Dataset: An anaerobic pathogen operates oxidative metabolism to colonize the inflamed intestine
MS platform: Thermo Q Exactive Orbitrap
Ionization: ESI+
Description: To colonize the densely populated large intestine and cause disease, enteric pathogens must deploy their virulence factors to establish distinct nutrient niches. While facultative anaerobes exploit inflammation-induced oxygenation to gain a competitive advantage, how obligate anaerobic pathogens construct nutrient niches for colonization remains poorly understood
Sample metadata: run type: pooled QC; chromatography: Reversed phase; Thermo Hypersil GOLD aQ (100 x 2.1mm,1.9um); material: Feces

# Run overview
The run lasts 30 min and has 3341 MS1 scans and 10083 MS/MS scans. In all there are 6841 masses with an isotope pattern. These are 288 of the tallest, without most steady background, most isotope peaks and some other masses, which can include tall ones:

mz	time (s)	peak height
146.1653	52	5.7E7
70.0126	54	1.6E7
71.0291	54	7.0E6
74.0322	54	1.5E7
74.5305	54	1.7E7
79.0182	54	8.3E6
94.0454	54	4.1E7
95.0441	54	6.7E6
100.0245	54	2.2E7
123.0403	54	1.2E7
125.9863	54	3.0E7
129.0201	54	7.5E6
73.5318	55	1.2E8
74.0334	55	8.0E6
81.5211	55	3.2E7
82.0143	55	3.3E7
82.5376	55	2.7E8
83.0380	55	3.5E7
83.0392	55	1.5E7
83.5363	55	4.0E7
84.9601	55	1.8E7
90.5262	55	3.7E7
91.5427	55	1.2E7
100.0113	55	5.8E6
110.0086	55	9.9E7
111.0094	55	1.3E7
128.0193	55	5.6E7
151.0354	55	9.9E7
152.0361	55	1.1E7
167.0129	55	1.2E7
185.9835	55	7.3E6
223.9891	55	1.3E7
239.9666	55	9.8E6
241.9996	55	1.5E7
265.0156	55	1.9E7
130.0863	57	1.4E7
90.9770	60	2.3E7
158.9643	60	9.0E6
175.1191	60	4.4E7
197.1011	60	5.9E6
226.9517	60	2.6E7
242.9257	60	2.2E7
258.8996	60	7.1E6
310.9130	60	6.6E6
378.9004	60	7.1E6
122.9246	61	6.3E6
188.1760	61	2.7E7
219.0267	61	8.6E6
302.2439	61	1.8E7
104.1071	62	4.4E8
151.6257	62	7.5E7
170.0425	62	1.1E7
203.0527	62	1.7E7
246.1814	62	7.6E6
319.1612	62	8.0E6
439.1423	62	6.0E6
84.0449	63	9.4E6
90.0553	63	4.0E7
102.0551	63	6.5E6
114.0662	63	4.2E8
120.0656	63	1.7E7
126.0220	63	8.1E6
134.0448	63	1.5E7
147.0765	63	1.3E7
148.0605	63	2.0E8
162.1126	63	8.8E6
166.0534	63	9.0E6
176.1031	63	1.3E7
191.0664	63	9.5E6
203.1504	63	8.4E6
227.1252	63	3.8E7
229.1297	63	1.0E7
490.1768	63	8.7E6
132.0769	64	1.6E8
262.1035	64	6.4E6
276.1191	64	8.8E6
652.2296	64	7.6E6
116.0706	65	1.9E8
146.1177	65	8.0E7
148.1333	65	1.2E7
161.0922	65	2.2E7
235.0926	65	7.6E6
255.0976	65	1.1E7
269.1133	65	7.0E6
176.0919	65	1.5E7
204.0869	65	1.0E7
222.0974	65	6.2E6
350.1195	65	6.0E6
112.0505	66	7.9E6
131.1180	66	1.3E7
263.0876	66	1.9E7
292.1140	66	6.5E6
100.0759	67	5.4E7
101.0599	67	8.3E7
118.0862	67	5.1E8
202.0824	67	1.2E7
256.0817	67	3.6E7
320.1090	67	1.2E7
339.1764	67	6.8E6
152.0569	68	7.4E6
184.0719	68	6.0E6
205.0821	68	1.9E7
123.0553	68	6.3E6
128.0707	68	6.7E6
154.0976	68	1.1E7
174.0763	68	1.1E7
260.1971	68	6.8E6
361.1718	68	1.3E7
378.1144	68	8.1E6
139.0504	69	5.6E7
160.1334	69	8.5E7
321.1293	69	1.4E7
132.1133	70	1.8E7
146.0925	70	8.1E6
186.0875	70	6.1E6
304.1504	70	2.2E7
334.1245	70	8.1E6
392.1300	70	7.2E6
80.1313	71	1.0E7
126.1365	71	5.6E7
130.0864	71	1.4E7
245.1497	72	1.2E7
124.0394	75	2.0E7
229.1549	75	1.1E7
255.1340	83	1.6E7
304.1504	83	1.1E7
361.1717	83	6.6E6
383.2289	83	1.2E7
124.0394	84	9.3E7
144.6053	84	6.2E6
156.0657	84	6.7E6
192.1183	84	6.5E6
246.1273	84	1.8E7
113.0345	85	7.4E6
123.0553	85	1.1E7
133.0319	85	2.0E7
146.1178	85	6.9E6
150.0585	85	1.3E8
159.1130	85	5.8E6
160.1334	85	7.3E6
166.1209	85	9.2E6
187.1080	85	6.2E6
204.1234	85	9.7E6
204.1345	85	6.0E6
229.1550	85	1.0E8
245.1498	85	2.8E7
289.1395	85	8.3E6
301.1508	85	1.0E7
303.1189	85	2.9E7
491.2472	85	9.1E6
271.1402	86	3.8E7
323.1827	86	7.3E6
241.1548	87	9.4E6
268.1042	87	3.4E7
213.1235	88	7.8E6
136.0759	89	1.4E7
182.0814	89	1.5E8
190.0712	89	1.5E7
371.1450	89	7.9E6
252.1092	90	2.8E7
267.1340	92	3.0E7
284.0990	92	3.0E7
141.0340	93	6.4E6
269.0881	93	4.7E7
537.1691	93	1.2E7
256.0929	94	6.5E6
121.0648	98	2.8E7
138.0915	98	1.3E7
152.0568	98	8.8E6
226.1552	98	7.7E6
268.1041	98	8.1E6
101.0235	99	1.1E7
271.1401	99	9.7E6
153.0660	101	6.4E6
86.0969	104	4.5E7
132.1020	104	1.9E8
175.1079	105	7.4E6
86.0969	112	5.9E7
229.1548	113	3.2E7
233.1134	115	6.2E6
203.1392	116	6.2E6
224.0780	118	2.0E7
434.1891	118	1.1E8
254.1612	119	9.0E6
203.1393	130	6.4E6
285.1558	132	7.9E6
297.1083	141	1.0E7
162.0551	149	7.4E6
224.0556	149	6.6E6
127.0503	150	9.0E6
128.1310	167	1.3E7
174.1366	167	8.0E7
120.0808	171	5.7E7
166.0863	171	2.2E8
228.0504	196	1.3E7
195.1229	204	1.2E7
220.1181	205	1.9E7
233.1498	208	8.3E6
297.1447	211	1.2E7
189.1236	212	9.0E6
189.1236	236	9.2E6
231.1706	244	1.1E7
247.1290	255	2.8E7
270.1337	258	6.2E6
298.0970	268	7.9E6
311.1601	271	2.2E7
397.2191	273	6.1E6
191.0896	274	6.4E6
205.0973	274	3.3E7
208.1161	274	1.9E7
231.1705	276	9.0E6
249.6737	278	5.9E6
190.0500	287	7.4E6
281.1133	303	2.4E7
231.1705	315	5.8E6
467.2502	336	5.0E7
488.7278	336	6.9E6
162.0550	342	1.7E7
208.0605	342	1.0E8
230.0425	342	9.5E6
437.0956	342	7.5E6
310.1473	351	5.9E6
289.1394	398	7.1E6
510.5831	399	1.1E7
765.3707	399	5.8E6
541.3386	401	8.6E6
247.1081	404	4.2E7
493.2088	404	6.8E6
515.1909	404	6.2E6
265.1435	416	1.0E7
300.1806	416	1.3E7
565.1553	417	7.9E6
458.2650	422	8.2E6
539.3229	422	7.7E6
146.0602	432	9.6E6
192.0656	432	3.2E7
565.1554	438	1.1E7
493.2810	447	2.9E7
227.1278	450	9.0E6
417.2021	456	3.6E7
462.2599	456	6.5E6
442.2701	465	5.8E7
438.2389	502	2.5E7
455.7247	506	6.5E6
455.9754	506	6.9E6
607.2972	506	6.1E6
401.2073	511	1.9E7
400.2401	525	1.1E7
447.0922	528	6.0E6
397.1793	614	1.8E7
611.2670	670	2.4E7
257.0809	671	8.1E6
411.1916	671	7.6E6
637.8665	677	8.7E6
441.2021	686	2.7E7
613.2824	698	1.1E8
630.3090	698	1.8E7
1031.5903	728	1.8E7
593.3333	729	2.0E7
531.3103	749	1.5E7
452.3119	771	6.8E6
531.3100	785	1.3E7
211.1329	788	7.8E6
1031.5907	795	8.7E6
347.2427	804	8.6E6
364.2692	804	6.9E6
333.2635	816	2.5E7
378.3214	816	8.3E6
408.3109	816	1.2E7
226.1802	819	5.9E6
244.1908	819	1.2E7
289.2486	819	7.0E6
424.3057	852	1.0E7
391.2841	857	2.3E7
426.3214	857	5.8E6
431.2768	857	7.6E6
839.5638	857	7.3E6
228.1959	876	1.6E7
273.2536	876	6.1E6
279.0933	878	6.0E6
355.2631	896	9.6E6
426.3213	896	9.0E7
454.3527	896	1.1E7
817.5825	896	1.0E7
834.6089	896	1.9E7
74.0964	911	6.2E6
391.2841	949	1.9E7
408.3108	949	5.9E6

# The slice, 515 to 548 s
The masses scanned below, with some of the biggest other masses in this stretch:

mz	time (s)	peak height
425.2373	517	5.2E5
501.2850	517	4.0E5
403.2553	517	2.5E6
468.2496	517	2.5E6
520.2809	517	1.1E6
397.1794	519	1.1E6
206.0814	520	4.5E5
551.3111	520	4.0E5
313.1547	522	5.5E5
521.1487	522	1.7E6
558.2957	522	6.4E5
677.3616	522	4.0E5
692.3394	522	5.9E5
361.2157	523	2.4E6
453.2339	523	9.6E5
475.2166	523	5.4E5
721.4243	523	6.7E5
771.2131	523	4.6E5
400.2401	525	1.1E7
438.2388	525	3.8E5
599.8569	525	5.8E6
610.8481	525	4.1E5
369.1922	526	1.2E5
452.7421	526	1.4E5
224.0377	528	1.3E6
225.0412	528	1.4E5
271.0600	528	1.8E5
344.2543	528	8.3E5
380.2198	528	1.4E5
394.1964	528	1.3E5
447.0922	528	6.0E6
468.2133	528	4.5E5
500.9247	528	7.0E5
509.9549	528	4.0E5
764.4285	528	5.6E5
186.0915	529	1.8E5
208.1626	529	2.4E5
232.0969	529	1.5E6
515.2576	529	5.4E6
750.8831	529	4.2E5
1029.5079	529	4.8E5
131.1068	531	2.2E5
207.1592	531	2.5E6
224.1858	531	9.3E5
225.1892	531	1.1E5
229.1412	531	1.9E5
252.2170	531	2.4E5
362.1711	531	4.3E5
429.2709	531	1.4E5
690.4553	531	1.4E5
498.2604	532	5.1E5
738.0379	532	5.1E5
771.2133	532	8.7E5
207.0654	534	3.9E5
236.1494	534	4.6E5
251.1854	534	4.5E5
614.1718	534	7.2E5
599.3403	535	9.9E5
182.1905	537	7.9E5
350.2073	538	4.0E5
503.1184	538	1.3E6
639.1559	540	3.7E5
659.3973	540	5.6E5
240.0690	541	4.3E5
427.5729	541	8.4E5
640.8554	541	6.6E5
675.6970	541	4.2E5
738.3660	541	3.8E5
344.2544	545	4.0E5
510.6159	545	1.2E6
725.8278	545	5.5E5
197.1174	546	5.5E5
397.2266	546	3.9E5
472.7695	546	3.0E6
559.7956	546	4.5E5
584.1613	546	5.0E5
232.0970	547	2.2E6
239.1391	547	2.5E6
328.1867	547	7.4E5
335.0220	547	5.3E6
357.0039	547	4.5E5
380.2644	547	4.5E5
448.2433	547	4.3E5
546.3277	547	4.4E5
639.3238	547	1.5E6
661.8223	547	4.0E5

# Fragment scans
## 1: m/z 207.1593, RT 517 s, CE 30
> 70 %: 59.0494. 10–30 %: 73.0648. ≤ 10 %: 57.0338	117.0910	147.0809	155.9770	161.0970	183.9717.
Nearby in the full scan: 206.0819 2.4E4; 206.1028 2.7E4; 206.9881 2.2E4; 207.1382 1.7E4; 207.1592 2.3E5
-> C10H23O4+; most likely C10H22O4 as [M+H]+. No structure assigned. (p = 0.98).
Candidates for C10H22O4 [M+H]+, with the chance of each:
  COCC(C)OCC(C)OCC(C)O (9%)
  2-[2-(2-methoxypropoxy)propoxy]propan-1-ol, COC(C)COC(C)COC(C)CO (5%)
  3-[3-(3-methoxypropoxy)propoxy]propan-1-ol, COCCCOCCCOCCCO (4%)
  not listed (82%)
Peaks:
  m/z 117.0910 C6H13O2+
  m/z 73.0648 C4H9O+
  m/z 59.0494 C3H7O+
  m/z 57.0338 C3H5O+

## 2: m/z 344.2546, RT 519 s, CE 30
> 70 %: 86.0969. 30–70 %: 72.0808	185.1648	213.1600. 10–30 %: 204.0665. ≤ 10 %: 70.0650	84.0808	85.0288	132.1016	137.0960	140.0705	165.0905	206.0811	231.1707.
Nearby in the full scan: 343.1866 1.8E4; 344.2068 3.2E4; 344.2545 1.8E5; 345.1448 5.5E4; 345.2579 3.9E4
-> C17H34N3O4+; most likely C17H33N3O4 as [M+H]+. No structure assigned. (p = 0.96). Likely class: Polypeptides.
Candidates for C17H33N3O4 [M+H]+, with the chance of each:
  Val-Ile-Ile, CCC(C)C(NC(=O)C(NC(=O)C(N)C(C)C)C(C)CC)C(=O)O (6%)
  Val-Ile-Leu, CCC(C)C(NC(=O)C(N)C(C)C)C(=O)NC(CC(C)C)C(=O)O (4%)
  Val-Leu-Ile, CCC(C)C(NC(=O)C(CC(C)C)NC(=O)C(N)C(C)C)C(=O)O (3%)
  not listed (87%)
Peaks:
  m/z 231.1707 C11H23N2O3+
  m/z 213.1600 C11H21N2O2+
  m/z 185.1648 C10H21N2O+
  m/z 165.0905 C10H13O2+
  m/z 140.0705 C7H10NO2+
  m/z 132.1016 C6H14NO2+
  m/z 86.0969 C5H12N+
  m/z 85.0288 C4H5O2+
  m/z 84.0808 C5H10N+
  m/z 72.0808 C4H10N+
  m/z 70.0650 C4H8N+

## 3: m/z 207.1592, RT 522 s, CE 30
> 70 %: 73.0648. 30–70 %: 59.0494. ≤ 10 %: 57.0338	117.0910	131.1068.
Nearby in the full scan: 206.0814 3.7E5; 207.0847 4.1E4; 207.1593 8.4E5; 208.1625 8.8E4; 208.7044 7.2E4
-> The ion is C10H23O4+. (p = 0.99). Likely class: Organooxygen compounds.
Peaks:
  m/z 131.1068 C7H15O2+
  m/z 73.0648 C4H9O+
  m/z 59.0494 C3H7O+
  m/z 57.0338 C3H5O+

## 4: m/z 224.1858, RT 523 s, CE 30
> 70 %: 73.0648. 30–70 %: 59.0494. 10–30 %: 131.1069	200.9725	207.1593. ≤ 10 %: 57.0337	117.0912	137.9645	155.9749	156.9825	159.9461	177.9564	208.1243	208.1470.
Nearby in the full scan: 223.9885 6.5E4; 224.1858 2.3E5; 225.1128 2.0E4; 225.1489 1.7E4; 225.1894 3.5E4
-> Appears at about the same time as scan 1, and together they fit one molecule, C10H22O4, as [M+H]+ there and [M+NH4]+ here. So this ion is probably C10H26NO4+.
Candidates for C10H22O4 [M+NH4]+, with the chance of each:
  COCC(C)OCC(C)OCC(C)O (25%)
  not listed (75%)
Peaks:
  m/z 207.1593 C10H23O4+
  m/z 131.1069 C7H15O2+
  m/z 117.0912 C6H13O2+
  m/z 73.0648 C4H9O+
  m/z 59.0494 C3H7O+
  m/z 57.0337 C3H5O+

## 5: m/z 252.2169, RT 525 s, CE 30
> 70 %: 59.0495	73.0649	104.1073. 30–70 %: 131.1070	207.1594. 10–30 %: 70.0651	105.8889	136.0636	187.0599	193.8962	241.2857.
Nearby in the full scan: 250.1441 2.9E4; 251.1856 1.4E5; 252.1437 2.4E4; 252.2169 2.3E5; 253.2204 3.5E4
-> Best ion formula, uncertain: C12H30NO4+. This spectrum alone may not be enough to confirm it. (p = 0.68).
Peaks:
  m/z 207.1594 C10H23O4+
  m/z 131.1070 C7H15O2+
  m/z 73.0649 C4H9O+
  m/z 59.0495 C3H7O+

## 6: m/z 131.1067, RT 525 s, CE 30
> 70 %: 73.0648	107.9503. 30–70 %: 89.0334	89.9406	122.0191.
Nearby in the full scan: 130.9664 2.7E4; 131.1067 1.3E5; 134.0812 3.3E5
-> Elutes with scan 5, which has this ion among its fragments, so it may be a piece broken off in the ion source. From this scan alone: C7H15O2+; most likely C7H14O2 as [M+H]+. No structure assigned. Much of the strong signal is not assigned to this ion.

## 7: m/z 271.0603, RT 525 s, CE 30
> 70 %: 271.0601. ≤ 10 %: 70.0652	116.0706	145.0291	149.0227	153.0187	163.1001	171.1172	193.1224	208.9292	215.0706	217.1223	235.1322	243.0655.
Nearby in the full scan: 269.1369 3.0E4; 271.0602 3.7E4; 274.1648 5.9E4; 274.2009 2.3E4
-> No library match. No confident formula. Mass differences fit CO to 243.0655. Low-mass fragments fit 116.0706 C5H10NO2+, 70.0652 C4H8N+. Commonly read as 70.0652 (proline immonium), though other structures fit.

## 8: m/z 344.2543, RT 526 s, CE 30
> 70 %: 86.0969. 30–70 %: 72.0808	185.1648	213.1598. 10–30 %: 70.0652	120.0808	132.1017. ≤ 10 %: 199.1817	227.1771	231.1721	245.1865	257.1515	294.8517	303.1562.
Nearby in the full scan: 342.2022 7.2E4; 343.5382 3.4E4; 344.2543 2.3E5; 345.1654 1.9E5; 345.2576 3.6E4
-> C17H34N3O4+; most likely C17H33N3O4 as [M+H]+. No structure assigned. (p = 0.97).
Candidates for C17H33N3O4 [M+H]+, with the chance of each:
  Val-Ile-Ile, CCC(C)C(NC(=O)C(NC(=O)C(N)C(C)C)C(C)CC)C(=O)O (6%)
  Val-Ile-Leu, CCC(C)C(NC(=O)C(N)C(C)C)C(=O)NC(CC(C)C)C(=O)O (4%)
  Val-Leu-Ile, CCC(C)C(NC(=O)C(CC(C)C)NC(=O)C(N)C(C)C)C(=O)O (3%)
  not listed (87%)
Peaks:
  m/z 245.1865 C12H25N2O3+
  m/z 213.1598 C11H21N2O2+
  m/z 199.1817 C11H23N2O+
  m/z 185.1648 C10H21N2O+
  m/z 132.1017 C6H14NO2+
  m/z 120.0808 C8H10N+
  m/z 86.0969 C5H12N+
  m/z 72.0808 C4H10N+
  m/z 70.0652 C4H8N+

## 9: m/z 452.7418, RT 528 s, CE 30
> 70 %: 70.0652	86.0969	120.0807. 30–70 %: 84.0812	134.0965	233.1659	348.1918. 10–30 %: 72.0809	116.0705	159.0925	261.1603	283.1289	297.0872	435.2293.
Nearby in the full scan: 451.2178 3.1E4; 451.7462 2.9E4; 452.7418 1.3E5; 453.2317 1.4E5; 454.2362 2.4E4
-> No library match. No confident formula. Low-mass fragments fit 134.0965 C9H12N+, 120.0807 C8H10N+, 116.0705 C5H10NO2+, 86.0969 C5H12N+, 84.0812 C5H10N+, 72.0809 C4H10N+, 70.0652 C4H8N+. Commonly read as 120.0807 (phenylalanine immonium), 86.0969 (leucine or isoleucine immonium), 84.0812 (lysine or pipecolate immonium), though other structures fit. The spectrum may be mixed.

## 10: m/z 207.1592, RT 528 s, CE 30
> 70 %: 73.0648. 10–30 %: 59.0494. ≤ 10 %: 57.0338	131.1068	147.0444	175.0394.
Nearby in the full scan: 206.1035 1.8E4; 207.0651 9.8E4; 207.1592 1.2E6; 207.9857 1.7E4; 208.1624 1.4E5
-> The ion is C10H23O4+. (p = 1.00). Likely class: Organooxygen compounds.
Peaks:
  m/z 131.1068 C7H15O2+
  m/z 73.0648 C4H9O+
  m/z 59.0494 C3H7O+
  m/z 57.0338 C3H5O+

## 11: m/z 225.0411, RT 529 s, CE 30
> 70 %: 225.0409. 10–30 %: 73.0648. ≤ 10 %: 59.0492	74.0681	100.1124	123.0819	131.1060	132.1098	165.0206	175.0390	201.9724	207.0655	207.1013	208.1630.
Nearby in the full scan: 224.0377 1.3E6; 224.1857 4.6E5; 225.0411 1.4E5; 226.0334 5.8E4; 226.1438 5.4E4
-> The ion is C10H10NO3S+. The selected precursor is its M+1 isotope peak.

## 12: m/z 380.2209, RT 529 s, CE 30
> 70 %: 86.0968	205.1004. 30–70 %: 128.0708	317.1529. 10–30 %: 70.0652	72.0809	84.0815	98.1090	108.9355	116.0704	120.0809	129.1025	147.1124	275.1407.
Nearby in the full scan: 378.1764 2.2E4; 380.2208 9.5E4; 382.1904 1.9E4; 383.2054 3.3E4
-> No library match. No confident formula. Low-mass fragments fit 129.1025 C6H13N2O+, 128.0708 C6H10NO2+, 120.0809 C8H10N+, 116.0704 C5H10NO2+, 86.0968 C5H12N+, 72.0809 C4H10N+, 70.0652 C4H8N+. Commonly read as 120.0809 (phenylalanine immonium), 86.0968 (leucine or isoleucine immonium), 70.0652 (proline immonium), though other structures fit.

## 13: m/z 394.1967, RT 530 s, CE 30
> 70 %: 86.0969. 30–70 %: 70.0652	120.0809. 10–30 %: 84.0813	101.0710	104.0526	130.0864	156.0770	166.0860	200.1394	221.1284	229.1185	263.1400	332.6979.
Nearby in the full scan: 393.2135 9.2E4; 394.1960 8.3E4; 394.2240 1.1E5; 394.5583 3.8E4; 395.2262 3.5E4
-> [M+H]+ of C19H27N3O6; a weak lead is Asp-Leu-Phe, CC(C)CC(NC(=O)C(N)CC(=O)O)C(=O)NC(Cc1ccccc1)C(=O)O or something close to it. (p = 0.52) The spectrum may be mixed.
Peaks:
  m/z 263.1400 C14H19N2O3+
  m/z 229.1185 C10H17N2O4+
  m/z 221.1284 C12H17N2O2+
  m/z 200.1394 C9H18N3O2+
  m/z 166.0860 C9H12NO2+
  m/z 156.0770 C6H10N3O2+
  m/z 130.0864 C6H12NO2+
  m/z 120.0809 C8H10N+
  m/z 101.0710 C4H9N2O+
  m/z 86.0969 C5H12N+
  m/z 84.0813 C5H10N+
  m/z 70.0652 C4H8N+

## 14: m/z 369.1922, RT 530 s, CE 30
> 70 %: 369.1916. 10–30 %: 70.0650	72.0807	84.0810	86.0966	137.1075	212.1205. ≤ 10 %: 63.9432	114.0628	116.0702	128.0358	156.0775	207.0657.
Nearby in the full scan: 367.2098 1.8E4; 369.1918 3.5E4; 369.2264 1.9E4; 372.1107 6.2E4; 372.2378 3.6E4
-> Best ion formula, uncertain: C20H25N4O3+. A better scan would help confirm this. (p = 0.84).
Peaks:
  m/z 369.1916 C20H25N4O3+ precursor
  m/z 212.1205 C15H16O+•
  m/z 156.0775 C6H10N3O2+
  m/z 137.1075 C8H13N2+
  m/z 116.0702 C5H10NO2+
  m/z 86.0966 C5H12N+
  m/z 84.0810 C5H10N+
  m/z 72.0807 C4H10N+
  m/z 70.0650 C4H8N+

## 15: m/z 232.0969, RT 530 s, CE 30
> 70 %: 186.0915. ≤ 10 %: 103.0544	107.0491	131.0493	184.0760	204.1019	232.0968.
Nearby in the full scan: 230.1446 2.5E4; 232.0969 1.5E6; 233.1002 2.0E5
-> The ion is C13H14NO3+. (p = 0.99). Likely class: Carboxylic acids and derivatives.
Candidates for C13H13NO3 [M+H]+, with the chance of each:
  2-(furan-2-ylamino)-3-phenylpropanoic acid, O=C(O)C(Cc1ccccc1)Nc1ccco1 (8%)
  O=C(O)C(Cc1ccccc1)N1CC=CC1=O (in silico) (4%)
  not listed (88%)
Peaks:
  m/z 232.0968 C13H14NO3+ precursor
  m/z 186.0915 C12H12NO+

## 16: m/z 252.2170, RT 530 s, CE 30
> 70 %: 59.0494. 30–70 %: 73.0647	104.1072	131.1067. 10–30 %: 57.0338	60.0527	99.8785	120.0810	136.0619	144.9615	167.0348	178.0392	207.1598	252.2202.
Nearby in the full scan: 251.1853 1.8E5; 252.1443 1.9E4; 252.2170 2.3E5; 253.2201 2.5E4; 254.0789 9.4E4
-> The ion is C12H30NO4+. (p = 0.91). Likely class: Organooxygen compounds. A better scan would help confirm this.
Peaks:
  m/z 252.2202 C12H30NO4+ precursor
  m/z 207.1598 C10H23O4+
  m/z 131.1067 C7H15O2+
  m/z 73.0647 C4H9O+
  m/z 59.0494 C3H7O+
  m/z 57.0338 C3H5O+

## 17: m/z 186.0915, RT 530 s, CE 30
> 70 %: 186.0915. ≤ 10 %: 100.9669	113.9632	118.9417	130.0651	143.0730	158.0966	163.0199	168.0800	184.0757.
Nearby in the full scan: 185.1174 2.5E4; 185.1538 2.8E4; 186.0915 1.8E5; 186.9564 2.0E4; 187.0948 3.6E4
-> Elutes with scan 15, which has this ion among its fragments, so it may be a piece formed before the scan. From this scan alone: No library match. Candidate ion formulas, none certain: C12H12NO+ 0.97. If right, neutral C12H11NO, [M+H]+. Assuming C12H12NO+: peaks explained: 168.0800 C12H10N+, 158.0966 C11H12N+, 130.0651 C9H8N+. Mass differences fit H2O to 168.0800, CO to 158.0966.

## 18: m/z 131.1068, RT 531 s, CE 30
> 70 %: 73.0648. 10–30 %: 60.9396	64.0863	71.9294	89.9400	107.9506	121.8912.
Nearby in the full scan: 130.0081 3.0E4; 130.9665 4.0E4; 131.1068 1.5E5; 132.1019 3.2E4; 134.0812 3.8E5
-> Appears at about the same time as scan 5, whose fragments include this mass, so it may be a piece broken off in the ion source. Without that clue: Best ion formula, uncertain: C7H15O2+.

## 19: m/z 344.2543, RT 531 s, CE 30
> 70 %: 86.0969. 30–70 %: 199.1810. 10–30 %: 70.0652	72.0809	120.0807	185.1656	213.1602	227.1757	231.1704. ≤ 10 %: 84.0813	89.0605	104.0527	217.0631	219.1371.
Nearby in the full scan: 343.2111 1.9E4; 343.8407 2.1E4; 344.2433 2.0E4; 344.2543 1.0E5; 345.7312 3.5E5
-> [M+H]+ of C17H33N3O4; a weak lead is Val-Leu-Ile, CCC(C)C(NC(=O)C(CC(C)C)NC(=O)C(N)C(C)C)C(=O)O or something close to it. (p = 0.50). Likely class: Polypeptides.
Peaks:
  m/z 231.1704 C11H23N2O3+
  m/z 227.1757 C12H23N2O2+
  m/z 213.1602 C11H21N2O2+
  m/z 199.1810 C11H23N2O+
  m/z 185.1656 C10H21N2O+
  m/z 120.0807 C8H10N+
  m/z 86.0969 C5H12N+
  m/z 84.0813 C5H10N+
  m/z 72.0809 C4H10N+
  m/z 70.0652 C4H8N+

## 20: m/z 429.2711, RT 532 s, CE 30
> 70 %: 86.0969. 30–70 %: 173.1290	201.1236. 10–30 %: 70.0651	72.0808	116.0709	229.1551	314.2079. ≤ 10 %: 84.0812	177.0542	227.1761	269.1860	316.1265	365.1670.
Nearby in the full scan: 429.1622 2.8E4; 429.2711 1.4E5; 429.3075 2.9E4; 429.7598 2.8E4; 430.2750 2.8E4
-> C20H37N4O6+; most likely C20H36N4O6 as [M+H]+. No structure assigned. (p = 0.97).
Peaks:
  m/z 314.2079 C15H28N3O4+
  m/z 269.1860 C14H25N2O3+
  m/z 229.1551 C11H21N2O3+
  m/z 227.1761 C12H23N2O2+
  m/z 201.1236 C9H17N2O3+
  m/z 177.0542 C10H9O3+
  m/z 173.1290 C8H17N2O2+
  m/z 116.0709 C5H10NO2+
  m/z 86.0969 C5H12N+
  m/z 84.0812 C5H10N+
  m/z 72.0808 C4H10N+
  m/z 70.0651 C4H8N+

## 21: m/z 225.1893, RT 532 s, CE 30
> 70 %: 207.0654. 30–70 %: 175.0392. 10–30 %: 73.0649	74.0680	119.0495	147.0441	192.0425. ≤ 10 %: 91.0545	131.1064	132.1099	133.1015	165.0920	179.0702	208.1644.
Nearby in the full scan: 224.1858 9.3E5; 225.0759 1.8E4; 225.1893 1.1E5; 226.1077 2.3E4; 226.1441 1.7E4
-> The ion is C10H26NO4+. The selected precursor is its M+1 isotope peak.

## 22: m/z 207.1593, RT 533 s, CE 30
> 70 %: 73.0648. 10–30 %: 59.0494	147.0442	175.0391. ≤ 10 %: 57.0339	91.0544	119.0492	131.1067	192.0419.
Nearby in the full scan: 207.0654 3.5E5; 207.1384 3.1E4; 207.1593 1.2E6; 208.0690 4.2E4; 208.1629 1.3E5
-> C10H23O4+; most likely C10H22O4 as [M+H]+. No structure assigned. (p = 0.98).
Candidates for C10H22O4 [M+H]+, with the chance of each:
  COCC(C)OCC(C)OCC(C)O (22%)
  2-[2-(2-methoxypropoxy)propoxy]propan-1-ol, COC(C)COC(C)COC(C)CO (7%)
  3-[3-(3-methoxypropoxy)propoxy]propan-1-ol, COCCCOCCCOCCCO (5%)
  not listed (66%)
Peaks:
  m/z 131.1067 C7H15O2+
  m/z 73.0648 C4H9O+
  m/z 59.0494 C3H7O+

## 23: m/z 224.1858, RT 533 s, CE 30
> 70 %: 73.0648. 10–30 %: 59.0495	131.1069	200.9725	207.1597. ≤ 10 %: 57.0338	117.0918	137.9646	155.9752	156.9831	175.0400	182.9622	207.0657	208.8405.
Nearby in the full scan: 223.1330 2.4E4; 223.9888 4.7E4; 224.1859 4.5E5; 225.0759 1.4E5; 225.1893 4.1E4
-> This mass peaks at the same time as that of scan 1, and the two masses fit one molecule, C10H22O4, as [M+H]+ there and [M+NH4]+ here. The ion is then C10H26NO4+.
Candidates for C10H22O4 [M+NH4]+, with the chance of each:
  COCC(C)OCC(C)OCC(C)O (25%)
  not listed (75%)
Peaks:
  m/z 207.1597 C10H23O4+
  m/z 131.1069 C7H15O2+
  m/z 73.0648 C4H9O+
  m/z 59.0495 C3H7O+

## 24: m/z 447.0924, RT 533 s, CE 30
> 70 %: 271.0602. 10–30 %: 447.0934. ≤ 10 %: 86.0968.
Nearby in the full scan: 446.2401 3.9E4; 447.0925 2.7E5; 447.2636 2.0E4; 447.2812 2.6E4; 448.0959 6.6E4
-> C21H19O11+; most likely C21H18O11 as [M+H]+. No structure assigned. (p = 0.86).
Peaks:
  m/z 447.0934 C21H19O11+ precursor
  m/z 271.0602 C15H11O5+

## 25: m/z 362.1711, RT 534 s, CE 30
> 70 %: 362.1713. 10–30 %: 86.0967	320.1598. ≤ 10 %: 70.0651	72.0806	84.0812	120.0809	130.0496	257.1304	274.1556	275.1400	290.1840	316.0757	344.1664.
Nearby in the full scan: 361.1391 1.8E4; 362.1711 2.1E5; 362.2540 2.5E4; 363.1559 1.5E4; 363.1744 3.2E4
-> C18H24N3O5+; most likely C18H23N3O5 as [M+H]+. No structure assigned. A better scan would help confirm this. (p = 0.74).
Peaks:
  m/z 362.1713 C18H24N3O5+ precursor
  m/z 320.1598 C16H22N3O4+
  m/z 275.1400 C15H19N2O3+
  m/z 274.1556 C15H20N3O2+
  m/z 130.0496 C5H8NO3+
  m/z 120.0809 C8H10N+
  m/z 86.0967 C5H12N+
  m/z 84.0812 C5H10N+
  m/z 72.0806 C4H10N+
  m/z 70.0651 C4H8N+

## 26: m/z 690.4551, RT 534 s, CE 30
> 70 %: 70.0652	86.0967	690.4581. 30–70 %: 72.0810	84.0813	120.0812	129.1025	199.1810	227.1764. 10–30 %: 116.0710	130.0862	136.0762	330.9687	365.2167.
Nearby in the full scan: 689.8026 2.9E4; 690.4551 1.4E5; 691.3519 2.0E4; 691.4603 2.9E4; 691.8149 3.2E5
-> The ion is C35H60N7O7+. (p = 0.98). Likely class: Polypeptides.
Peaks:
  m/z 690.4581 C35H60N7O7+ precursor
  m/z 227.1764 C12H23N2O2+
  m/z 199.1810 C11H23N2O+
  m/z 136.0762 C8H10NO+
  m/z 130.0862 C6H12NO2+
  m/z 129.1025 C6H13N2O+
  m/z 120.0812 C8H10N+
  m/z 116.0710 C5H10NO2+
  m/z 86.0967 C5H12N+
  m/z 84.0813 C5H10N+
  m/z 72.0810 C4H10N+
  m/z 70.0652 C4H8N+

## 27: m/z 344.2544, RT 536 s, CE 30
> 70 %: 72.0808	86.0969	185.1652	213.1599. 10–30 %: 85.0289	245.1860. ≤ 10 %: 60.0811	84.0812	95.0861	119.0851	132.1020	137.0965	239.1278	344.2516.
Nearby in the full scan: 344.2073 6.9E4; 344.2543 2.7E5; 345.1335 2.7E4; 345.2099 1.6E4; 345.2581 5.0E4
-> C17H34N3O4+; most likely C17H33N3O4 as [M+H]+. No structure assigned. (p = 0.97). Likely class: Polypeptides.
Candidates for C17H33N3O4 [M+H]+, with the chance of each:
  Val-Ile-Ile, CCC(C)C(NC(=O)C(NC(=O)C(N)C(C)C)C(C)CC)C(=O)O (6%)
  Val-Ile-Leu, CCC(C)C(NC(=O)C(N)C(C)C)C(=O)NC(CC(C)C)C(=O)O (4%)
  Val-Leu-Ile, CCC(C)C(NC(=O)C(CC(C)C)NC(=O)C(N)C(C)C)C(=O)O (3%)
  not listed (87%)
Peaks:
  m/z 344.2516 C17H34N3O4+ precursor
  m/z 245.1860 C12H25N2O3+
  m/z 213.1599 C11H21N2O2+
  m/z 185.1652 C10H21N2O+
  m/z 137.0965 C9H13O+
  m/z 132.1020 C6H14NO2+
  m/z 119.0851 C9H11+
  m/z 95.0861 C7H11+
  m/z 86.0969 C5H12N+
  m/z 85.0289 C4H5O2+
  m/z 84.0812 C5H10N+
  m/z 72.0808 C4H10N+
  m/z 60.0811 C3H10N+

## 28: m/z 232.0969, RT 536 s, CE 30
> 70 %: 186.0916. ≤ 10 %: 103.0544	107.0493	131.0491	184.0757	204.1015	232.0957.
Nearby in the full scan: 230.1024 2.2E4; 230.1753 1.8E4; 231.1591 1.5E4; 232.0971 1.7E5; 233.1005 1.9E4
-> The ion is C13H14NO3+. (p = 0.99). Likely class: Carboxylic acids and derivatives.
Candidates for C13H13NO3 [M+H]+, with the chance of each:
  2-(furan-2-ylamino)-3-phenylpropanoic acid, O=C(O)C(Cc1ccccc1)Nc1ccco1 (8%)
  O=C(O)C(Cc1ccccc1)N1CC=CC1=O (in silico) (4%)
  not listed (88%)
Peaks:
  m/z 232.0957 C13H14NO3+ precursor
  m/z 186.0916 C12H12NO+
  m/z 131.0491 C9H7O+

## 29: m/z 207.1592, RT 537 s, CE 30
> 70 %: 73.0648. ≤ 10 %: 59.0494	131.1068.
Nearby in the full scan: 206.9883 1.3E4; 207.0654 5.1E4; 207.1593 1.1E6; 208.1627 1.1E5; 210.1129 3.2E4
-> C10H23O4+; most likely C10H22O4 as [M+H]+. No structure assigned. (p = 0.99).
Candidates for C10H22O4 [M+H]+, with the chance of each:
  COCC(C)OCC(C)OCC(C)O (44%)
  2-[2-(2-methoxypropoxy)propoxy]propan-1-ol, COC(C)COC(C)COC(C)CO (4%)
  not listed (52%)
Peaks:
  m/z 131.1068 C7H15O2+
  m/z 73.0648 C4H9O+
  m/z 59.0494 C3H7O+

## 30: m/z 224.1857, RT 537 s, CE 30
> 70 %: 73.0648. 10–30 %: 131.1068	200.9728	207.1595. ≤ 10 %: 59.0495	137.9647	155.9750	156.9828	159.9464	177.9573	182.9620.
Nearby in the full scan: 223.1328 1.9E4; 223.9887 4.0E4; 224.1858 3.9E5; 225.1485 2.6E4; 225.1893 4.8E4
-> This mass peaks at the same time as that of scan 1, and together they fit one molecule, C10H22O4, as [M+H]+ there and [M+NH4]+ here. The ion is then C10H26NO4+.
Candidates for C10H22O4 [M+NH4]+, with the chance of each:
  COCC(C)OCC(C)OCC(C)O (9%)
  3-[3-(3-methoxypropoxy)propoxy]propan-1-ol, COCCCOCCCOCCCO (8%)
  not listed (83%)
Peaks:
  m/z 207.1595 C10H23O4+
  m/z 131.1068 C7H15O2+
  m/z 73.0648 C4H9O+
  m/z 59.0495 C3H7O+

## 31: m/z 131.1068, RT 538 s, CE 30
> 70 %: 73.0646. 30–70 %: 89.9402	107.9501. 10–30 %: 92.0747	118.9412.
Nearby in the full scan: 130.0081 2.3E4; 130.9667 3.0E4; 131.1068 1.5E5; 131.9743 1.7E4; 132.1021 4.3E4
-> This mass peaks at the same time as that of scan 5, whose fragments include this mass, so it may be a piece broken off in the ion source. Without that clue: C7H15O2+; most likely C7H14O2 as [M+H]+. No structure assigned.

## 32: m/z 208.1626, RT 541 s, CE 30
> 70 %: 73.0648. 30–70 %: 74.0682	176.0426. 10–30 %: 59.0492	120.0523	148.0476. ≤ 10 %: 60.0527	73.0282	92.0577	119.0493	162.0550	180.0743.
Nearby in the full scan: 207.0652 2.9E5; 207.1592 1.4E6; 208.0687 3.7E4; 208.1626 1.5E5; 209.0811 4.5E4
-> The ion is C10H23O4+. The selected precursor is its M+1 isotope peak.

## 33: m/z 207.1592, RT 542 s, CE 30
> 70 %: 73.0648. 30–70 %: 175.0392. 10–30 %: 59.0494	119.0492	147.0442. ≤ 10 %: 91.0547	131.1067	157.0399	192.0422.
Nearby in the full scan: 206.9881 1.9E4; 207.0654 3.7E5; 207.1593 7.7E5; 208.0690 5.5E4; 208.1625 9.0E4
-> C10H23O4+; most likely C10H22O4 as [M+H]+. No structure assigned. (p = 0.98).
Candidates for C10H22O4 [M+H]+, with the chance of each:
  COCC(C)OCC(C)OCC(C)O (22%)
  2-[2-(2-methoxypropoxy)propoxy]propan-1-ol, COC(C)COC(C)COC(C)CO (7%)
  3-[3-(3-methoxypropoxy)propoxy]propan-1-ol, COCCCOCCCOCCCO (5%)
  not listed (66%)
Peaks:
  m/z 91.0547 C7H7+
  m/z 73.0648 C4H9O+
  m/z 59.0494 C3H7O+

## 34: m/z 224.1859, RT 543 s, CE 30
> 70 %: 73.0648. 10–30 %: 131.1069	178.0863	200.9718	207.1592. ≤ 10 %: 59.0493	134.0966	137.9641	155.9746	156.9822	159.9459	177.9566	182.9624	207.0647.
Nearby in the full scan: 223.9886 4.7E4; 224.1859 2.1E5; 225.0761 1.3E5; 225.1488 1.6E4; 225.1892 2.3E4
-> This mass peaks at the same time as that of scan 1, and the two masses fit one molecule, C10H22O4, as [M+H]+ there and [M+NH4]+ here. So this ion is probably C10H26NO4+.
Candidates for C10H22O4 [M+NH4]+, with the chance of each:
  COCC(C)OCC(C)OCC(C)O (9%)
  3-[3-(3-methoxypropoxy)propoxy]propan-1-ol, COCCCOCCCOCCCO (8%)
  not listed (83%)
Peaks:
  m/z 207.1592 C10H23O4+
  m/z 131.1069 C7H15O2+
  m/z 73.0648 C4H9O+
  m/z 59.0493 C3H7O+

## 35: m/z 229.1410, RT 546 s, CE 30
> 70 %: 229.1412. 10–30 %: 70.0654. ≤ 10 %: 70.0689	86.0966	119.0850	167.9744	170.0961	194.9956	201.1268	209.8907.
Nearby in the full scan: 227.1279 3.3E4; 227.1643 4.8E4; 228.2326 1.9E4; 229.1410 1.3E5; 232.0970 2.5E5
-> This mass peaks at the same time as that of scan 1, and the two masses fit one molecule, C10H22O4, as [M+H]+ there and [M+Na]+ here. From this scan alone: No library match. No confident formula. Low-mass fragments fit 86.0966 C5H12N+, 70.0654 C4H8N+. Commonly read as 86.0966 (leucine or isoleucine immonium), 70.0654 (proline immonium), though other structures fit.

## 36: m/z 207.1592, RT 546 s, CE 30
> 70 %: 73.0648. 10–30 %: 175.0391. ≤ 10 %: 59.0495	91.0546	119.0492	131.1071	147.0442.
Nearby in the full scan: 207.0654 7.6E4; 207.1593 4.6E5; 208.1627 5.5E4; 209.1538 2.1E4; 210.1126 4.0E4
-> C10H23O4+; most likely C10H22O4 as [M+H]+. No structure assigned. (p = 0.98). Likely class: Organooxygen compounds.
Candidates for C10H22O4 [M+H]+, with the chance of each:
  COCC(C)OCC(C)OCC(C)O (22%)
  2-[2-(2-methoxypropoxy)propoxy]propan-1-ol, COC(C)COC(C)COC(C)CO (7%)
  3-[3-(3-methoxypropoxy)propoxy]propan-1-ol, COCCCOCCCOCCCO (5%)
  not listed (66%)
Peaks:
  m/z 73.0648 C4H9O+

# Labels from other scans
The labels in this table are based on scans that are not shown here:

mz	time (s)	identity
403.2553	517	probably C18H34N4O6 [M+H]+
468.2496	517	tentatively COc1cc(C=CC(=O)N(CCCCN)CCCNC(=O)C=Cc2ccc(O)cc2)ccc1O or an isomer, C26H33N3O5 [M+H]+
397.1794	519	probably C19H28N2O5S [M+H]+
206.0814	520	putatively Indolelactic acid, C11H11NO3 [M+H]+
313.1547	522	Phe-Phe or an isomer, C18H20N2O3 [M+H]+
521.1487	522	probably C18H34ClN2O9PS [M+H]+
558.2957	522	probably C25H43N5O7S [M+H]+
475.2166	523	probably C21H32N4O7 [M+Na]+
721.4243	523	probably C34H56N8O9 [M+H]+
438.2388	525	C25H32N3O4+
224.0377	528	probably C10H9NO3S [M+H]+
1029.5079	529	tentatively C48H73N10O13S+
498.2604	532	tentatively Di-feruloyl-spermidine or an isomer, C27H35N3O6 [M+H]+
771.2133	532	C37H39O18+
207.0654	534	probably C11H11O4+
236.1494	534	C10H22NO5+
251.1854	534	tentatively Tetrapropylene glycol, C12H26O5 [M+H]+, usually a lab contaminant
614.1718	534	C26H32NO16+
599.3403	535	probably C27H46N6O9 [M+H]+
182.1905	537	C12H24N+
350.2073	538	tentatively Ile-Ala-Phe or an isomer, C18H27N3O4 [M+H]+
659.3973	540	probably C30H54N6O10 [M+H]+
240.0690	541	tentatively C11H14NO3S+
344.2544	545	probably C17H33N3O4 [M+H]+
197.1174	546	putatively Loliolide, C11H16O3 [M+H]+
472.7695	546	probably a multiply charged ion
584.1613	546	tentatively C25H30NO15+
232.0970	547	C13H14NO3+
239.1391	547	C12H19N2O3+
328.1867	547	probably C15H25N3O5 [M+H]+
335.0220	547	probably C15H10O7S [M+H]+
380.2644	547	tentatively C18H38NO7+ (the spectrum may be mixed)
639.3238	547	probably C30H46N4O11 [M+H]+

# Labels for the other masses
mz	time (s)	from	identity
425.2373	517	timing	probably [M+Na]+ of the molecule that gives 403.2553 (C18H34N4O6)
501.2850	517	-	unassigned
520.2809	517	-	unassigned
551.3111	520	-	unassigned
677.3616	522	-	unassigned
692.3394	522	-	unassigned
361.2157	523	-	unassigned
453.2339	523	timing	probably [M+H]+ of the molecule that gives 475.2166 (C21H32N4O7)
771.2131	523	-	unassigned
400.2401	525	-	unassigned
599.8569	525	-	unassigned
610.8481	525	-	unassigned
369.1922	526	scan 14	tentatively C20H25N4O3+
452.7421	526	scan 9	unassigned
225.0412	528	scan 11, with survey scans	probably an isotope peak of 224.0377
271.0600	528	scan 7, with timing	probably an in-source fragment of the molecule that gives 447.0922 (C21H18O11)
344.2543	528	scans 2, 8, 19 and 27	tentatively Val-Leu-Ile or an isomer, C17H33N3O4 [M+H]+
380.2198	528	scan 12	unassigned
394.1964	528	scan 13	tentatively Asp-Leu-Phe or an isomer, C19H27N3O6 [M+H]+ (the spectrum may be mixed)
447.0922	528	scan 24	probably C21H18O11 [M+H]+
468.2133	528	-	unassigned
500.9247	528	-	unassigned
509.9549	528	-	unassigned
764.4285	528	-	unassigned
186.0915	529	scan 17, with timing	probably an in-source fragment of the molecule that gives 232.0969 (C13H14NO3+)
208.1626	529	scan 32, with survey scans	probably an isotope peak of 207.1592
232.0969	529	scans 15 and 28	C13H14NO3+
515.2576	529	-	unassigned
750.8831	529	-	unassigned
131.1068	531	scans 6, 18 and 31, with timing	C7H15O2+, probably an in-source fragment of the molecule that gives 252.2170 (tentatively C12H30NO4+)
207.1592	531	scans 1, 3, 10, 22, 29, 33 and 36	probably C10H22O4 [M+H]+
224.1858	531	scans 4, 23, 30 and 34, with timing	probably [M+NH4]+ of the molecule that gives 207.1592 (C10H22O4)
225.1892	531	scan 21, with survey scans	probably an isotope peak of 224.1858
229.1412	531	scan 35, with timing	probably [M+Na]+ of the molecule that gives 207.1592 (C10H22O4)
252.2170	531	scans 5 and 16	tentatively C12H30NO4+
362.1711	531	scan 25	probably C18H23N3O5 [M+H]+
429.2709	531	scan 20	probably C20H36N4O6 [M+H]+
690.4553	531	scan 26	C35H60N7O7+
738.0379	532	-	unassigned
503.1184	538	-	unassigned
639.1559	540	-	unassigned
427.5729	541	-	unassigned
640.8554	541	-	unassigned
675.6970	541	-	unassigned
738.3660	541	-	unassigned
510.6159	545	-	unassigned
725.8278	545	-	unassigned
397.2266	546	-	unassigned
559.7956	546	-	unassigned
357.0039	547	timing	probably [M+Na]+ of the molecule that gives 335.0220 (C15H10O7S)
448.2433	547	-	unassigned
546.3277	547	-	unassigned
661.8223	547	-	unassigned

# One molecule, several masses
- At 517 s, 2 masses probably come from one molecule, C18H34N4O6: 403.2553 [M+H]+ and 425.2373 [M+Na]+.
- At 523 s, 2 masses probably come from one molecule, C21H32N4O7: 475.2166 [M+Na]+ and 453.2339 [M+H]+.
- At 528 s, 2 masses probably come from one molecule, C21H18O11: 447.0922 [M+H]+ and 271.0600 fragment.
- At 531 s, 3 masses probably come from one molecule, C10H22O4: 207.1592 [M+H]+, 229.1412 [M+Na]+ and 224.1858 [M+NH4]+.
- At 547 s, 2 masses probably come from one molecule, C15H10O7S: 335.0220 [M+H]+ and 357.0039 [M+Na]+.